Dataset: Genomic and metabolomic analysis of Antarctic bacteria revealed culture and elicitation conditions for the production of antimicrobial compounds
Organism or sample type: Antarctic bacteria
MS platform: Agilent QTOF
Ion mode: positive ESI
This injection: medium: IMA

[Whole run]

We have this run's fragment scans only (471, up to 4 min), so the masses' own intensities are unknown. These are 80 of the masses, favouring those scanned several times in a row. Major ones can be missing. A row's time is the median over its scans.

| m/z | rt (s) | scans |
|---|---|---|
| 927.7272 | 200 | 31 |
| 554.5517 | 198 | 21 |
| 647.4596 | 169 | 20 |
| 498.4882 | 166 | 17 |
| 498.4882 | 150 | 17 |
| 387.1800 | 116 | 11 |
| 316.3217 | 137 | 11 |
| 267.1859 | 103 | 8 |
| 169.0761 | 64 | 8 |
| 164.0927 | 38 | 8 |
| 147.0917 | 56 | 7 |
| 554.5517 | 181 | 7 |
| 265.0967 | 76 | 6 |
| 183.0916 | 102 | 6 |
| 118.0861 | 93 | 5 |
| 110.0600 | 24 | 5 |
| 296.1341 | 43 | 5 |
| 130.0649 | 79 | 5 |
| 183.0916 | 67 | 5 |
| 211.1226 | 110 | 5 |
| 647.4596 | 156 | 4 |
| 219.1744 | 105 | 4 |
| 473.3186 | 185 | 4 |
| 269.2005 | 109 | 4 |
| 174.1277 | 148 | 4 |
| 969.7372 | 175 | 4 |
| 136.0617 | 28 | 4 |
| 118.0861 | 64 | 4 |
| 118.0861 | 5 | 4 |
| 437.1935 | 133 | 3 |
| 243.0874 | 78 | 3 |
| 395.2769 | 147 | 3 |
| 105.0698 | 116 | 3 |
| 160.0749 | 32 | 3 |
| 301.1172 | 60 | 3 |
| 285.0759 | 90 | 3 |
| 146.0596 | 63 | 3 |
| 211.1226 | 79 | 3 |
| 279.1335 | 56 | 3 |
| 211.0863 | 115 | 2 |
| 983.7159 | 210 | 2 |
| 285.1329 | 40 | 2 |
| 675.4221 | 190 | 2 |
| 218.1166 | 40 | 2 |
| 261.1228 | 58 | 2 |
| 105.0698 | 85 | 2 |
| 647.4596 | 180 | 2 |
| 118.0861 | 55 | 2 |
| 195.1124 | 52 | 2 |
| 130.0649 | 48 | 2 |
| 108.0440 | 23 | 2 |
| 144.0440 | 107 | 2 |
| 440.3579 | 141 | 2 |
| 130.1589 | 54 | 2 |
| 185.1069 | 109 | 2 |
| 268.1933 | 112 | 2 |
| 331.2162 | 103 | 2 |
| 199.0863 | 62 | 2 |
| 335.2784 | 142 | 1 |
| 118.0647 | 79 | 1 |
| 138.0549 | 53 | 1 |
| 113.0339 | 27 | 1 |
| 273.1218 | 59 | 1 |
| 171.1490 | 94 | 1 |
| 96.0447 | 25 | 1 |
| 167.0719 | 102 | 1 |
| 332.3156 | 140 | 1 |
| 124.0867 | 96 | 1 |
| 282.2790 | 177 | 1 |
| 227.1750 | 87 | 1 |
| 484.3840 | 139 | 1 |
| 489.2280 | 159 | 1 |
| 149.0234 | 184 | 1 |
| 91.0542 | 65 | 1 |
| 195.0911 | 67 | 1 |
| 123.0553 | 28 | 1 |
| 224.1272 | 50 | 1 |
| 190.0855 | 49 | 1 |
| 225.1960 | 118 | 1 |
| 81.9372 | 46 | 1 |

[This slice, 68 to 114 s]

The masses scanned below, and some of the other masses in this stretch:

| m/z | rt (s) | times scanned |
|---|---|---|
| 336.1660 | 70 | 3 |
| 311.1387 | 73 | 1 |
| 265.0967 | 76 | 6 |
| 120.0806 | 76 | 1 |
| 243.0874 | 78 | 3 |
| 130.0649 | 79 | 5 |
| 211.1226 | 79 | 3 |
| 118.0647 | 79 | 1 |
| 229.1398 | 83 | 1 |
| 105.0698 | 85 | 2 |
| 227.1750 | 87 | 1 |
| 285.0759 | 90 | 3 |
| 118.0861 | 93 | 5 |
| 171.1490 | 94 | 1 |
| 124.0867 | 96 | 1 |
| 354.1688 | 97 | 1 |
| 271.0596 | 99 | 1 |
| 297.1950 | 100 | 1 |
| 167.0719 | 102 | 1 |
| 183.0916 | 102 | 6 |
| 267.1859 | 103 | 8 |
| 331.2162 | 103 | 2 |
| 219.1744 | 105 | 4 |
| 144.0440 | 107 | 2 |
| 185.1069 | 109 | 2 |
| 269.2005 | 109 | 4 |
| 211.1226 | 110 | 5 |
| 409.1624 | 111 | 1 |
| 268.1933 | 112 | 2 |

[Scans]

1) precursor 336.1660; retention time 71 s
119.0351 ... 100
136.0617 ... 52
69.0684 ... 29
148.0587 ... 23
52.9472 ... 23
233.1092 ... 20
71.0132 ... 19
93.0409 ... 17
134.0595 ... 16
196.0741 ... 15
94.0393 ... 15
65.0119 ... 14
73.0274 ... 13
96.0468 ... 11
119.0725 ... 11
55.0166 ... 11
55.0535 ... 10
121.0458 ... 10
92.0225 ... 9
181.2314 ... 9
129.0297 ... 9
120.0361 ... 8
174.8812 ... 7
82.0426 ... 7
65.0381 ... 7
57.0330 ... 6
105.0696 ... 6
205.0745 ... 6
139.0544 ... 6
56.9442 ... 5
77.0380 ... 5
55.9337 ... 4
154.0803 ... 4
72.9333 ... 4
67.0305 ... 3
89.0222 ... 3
Ion formula probably C15H22N5O4+. (p = 0.66)

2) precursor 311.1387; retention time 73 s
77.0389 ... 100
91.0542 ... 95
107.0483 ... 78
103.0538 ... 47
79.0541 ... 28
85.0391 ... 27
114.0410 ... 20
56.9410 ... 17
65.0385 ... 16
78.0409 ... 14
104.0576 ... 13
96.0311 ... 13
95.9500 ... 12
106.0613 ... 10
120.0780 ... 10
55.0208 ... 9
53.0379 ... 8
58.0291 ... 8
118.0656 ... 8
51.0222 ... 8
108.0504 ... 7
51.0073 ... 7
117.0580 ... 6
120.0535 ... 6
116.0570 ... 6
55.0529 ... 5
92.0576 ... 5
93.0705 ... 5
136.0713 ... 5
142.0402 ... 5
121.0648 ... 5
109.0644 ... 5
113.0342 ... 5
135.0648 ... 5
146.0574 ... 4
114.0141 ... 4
Tentatively cyclo(L-Tyr-Phe), O=C1NC(Cc2ccc(O)cc2)C(=O)NC1Cc1ccccc1 or a related isomer (C18H18N2O3, [M+H]+). (p = 0.51).
Chance of each structure for C18H18N2O3 [M+H]+: cyclo(L-Tyr-Phe), O=C1NC(Cc2ccc(O)cc2)C(=O)NC1Cc1ccccc1 33% | other 67%

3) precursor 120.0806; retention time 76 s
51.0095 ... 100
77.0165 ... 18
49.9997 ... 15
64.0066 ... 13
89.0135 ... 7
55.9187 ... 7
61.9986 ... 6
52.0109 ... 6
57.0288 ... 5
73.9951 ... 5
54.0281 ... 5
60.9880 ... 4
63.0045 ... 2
Composition C8H10N+; not identified further. This scan alone may not settle the call. (p = 0.97)

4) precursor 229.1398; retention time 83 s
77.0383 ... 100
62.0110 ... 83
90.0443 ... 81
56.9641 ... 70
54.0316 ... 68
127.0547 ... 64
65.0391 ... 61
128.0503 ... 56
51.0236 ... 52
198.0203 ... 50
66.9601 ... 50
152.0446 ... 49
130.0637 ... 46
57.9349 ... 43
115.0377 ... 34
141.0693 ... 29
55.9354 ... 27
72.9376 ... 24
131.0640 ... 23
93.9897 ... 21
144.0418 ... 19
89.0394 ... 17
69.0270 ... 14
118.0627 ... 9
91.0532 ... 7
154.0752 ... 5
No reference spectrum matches. No formula scored well. By mass alone: 51.0236 C4H3+.

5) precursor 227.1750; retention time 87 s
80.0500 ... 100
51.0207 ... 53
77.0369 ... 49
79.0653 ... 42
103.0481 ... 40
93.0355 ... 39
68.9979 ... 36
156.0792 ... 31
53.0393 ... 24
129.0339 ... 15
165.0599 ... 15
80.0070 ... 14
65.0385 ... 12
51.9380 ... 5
Ion formula probably C12H23N2O2+. This scan alone may not settle the call. Much of the strong signal is not assigned to this ion.

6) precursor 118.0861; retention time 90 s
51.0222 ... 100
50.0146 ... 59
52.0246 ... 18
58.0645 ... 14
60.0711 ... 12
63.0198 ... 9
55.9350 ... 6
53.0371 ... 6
Ion formula probably C5H12NO2+. (p = 0.67)

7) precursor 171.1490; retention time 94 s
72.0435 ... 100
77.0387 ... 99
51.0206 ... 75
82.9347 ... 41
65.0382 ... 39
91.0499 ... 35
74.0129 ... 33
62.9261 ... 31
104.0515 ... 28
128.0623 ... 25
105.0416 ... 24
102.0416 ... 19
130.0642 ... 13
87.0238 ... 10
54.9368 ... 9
Composition C9H19N2O+; not identified further. This scan alone may not settle the call. Much of the strong signal is not assigned to this ion.

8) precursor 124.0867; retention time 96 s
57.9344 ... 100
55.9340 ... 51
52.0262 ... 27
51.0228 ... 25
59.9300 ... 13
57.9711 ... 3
Likely inorganic or metal-containing ion. (p = 0.80)

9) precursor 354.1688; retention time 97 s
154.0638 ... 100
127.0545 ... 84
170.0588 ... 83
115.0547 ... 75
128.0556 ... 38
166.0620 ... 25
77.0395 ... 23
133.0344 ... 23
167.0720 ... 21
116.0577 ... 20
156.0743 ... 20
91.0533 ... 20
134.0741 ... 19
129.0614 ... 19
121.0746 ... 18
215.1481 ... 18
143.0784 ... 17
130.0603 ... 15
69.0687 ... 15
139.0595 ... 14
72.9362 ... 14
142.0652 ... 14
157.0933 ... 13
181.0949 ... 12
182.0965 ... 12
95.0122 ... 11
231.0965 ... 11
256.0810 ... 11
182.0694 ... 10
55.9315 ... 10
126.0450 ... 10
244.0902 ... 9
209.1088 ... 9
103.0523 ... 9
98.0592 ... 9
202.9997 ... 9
Ion formula probably C21H24NO4+. (p = 0.80)

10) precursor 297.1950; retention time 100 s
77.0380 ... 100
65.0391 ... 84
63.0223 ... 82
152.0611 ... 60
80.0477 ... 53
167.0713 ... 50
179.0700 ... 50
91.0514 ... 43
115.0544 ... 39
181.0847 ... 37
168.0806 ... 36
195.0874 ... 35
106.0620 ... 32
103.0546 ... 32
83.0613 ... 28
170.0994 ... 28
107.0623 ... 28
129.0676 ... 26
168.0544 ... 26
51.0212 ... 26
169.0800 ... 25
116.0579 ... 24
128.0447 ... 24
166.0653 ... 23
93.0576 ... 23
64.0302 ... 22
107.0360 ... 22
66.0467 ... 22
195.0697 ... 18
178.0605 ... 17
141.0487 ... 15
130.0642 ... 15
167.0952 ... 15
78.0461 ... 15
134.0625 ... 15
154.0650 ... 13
C19H25N2O+; most likely C19H24N2O as [M+H]+. No structure assigned. This scan alone may not settle the call. (p = 0.72)

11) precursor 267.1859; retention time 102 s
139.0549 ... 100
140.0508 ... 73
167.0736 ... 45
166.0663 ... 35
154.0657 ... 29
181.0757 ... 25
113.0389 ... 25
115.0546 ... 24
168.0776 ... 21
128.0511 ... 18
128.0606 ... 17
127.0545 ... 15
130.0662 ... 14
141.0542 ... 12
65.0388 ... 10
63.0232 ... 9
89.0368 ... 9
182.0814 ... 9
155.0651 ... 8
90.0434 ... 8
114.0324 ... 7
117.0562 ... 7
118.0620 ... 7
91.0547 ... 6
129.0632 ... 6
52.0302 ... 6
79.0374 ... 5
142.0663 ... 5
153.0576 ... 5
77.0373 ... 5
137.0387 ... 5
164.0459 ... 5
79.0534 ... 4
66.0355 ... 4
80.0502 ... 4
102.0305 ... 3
Probably not a sample metabolite as such: calcium adduct ion, CaC14H29NO+. (p = 0.55)

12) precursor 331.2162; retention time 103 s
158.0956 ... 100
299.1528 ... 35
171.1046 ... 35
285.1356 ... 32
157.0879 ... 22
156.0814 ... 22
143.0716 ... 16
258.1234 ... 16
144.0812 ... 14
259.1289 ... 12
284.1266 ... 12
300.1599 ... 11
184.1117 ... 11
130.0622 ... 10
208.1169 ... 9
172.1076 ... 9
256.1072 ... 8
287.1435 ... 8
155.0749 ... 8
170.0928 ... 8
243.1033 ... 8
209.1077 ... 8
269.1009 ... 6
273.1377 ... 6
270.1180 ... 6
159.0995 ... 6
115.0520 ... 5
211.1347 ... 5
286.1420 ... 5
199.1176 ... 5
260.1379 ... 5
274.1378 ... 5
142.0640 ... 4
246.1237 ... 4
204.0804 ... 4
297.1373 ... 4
Tentatively CN1C(=CC2=[N+](C)c3ccccc3C2(C)C)C(C)(C)c2ccccc21 (C23H27N2, [M]+). (p = 0.59).
Chance of each structure for C23H27N2 [M]+: CN1C(=CC2=[N+](C)c3ccccc3C2(C)C)C(C)(C)c2ccccc21 59% | other 41%

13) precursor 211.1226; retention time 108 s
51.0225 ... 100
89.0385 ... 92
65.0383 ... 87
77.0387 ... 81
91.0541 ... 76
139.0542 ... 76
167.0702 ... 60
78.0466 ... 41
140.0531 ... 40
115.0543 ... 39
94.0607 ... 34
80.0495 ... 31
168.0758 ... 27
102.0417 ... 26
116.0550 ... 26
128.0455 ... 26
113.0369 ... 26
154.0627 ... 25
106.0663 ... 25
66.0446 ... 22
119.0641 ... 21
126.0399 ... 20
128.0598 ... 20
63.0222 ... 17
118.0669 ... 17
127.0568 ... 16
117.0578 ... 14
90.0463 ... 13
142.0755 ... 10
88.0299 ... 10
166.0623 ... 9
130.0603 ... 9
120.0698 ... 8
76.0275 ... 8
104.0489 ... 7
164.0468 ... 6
C14H15N2+; most likely C14H14N2 as [M+H]+. No structure assigned. (p = 0.82)

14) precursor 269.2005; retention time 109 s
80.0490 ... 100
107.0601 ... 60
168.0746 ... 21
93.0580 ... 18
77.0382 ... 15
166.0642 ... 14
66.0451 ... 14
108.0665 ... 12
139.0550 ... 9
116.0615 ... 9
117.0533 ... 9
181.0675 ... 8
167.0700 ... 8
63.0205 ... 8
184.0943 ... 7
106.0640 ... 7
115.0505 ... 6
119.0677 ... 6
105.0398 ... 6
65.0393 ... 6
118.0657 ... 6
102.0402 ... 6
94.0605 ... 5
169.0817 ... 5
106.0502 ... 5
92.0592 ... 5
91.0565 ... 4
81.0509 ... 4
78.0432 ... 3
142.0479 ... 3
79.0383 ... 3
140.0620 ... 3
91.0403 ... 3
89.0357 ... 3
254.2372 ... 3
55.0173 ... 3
Likely 6PPD, CC(C)CC(C)Nc1ccc(Nc2ccccc2)cc1 (C18H24N2, [M+H]+). (p = 0.86).
Chance of each structure for C18H24N2 [M+H]+: 6PPD, CC(C)CC(C)Nc1ccc(Nc2ccccc2)cc1 86% | 4-N-hexan-2-yl-1-N-phenylbenzene-1,4-diamine, CCCCC(C)Nc1ccc(Nc2ccccc2)cc1 4% | other 10%

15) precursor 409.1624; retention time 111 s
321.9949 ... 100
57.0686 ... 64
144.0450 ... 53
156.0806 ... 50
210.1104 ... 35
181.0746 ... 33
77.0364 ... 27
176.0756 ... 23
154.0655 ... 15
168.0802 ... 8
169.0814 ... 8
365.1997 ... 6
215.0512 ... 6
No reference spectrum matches. No formula scored well. By mass alone: 156.0806 C11H10N+, 57.0686 C4H9+.

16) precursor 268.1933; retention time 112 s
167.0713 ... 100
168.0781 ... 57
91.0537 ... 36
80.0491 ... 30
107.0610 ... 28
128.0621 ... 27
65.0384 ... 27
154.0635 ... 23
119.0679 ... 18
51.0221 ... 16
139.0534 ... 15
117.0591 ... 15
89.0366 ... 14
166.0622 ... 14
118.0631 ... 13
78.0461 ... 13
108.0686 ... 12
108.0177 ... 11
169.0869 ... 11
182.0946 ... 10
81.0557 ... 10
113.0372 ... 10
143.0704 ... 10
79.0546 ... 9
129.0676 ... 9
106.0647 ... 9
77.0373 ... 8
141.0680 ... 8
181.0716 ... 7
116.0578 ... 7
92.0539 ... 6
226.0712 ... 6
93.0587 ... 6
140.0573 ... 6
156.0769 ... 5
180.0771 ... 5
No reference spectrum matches. No formula scored well. By mass alone: 79.0546 C6H7+.

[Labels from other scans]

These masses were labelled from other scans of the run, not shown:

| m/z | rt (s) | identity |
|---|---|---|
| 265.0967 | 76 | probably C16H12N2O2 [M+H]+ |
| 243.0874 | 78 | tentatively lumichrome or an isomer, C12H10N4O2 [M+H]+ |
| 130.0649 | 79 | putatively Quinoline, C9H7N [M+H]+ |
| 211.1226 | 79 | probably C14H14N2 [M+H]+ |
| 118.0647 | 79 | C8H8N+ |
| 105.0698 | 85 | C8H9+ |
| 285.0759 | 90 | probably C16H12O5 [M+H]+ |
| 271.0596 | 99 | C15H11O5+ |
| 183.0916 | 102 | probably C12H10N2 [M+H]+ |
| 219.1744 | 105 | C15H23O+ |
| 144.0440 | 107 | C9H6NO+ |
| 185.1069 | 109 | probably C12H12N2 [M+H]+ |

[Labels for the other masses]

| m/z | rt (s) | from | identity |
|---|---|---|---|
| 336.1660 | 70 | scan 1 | tentatively C15H22N5O4+ |
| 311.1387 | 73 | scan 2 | tentatively cyclo(L-Tyr-Phe) or an isomer, C18H18N2O3 [M+H]+ |
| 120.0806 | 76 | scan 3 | probably C8H10N+ |
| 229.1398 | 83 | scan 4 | unassigned |
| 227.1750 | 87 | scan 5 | tentatively C12H23N2O2+ (the spectrum may be mixed) |
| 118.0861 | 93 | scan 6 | tentatively C5H12NO2+ |
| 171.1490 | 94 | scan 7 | probably C9H19N2O+ (the spectrum may be mixed) |
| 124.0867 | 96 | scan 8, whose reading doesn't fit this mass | unassigned |
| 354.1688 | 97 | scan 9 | tentatively C21H24NO4+ |
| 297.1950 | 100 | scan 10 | probably C19H24N2O [M+H]+ |
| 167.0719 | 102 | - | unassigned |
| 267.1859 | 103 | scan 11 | probably a calcium adduct ion |
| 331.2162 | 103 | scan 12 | tentatively CN1C(=CC2=[N+](C)c3ccccc3C2(C)C)C(C)(C)c2ccccc21, C23H27N2 [M]+, usually a lab contaminant |
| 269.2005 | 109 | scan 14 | likely 6PPD, C18H24N2 [M+H]+, usually a lab contaminant |
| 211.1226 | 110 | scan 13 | probably C14H14N2 [M+H]+ |
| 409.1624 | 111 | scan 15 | unassigned |
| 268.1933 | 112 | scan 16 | unassigned |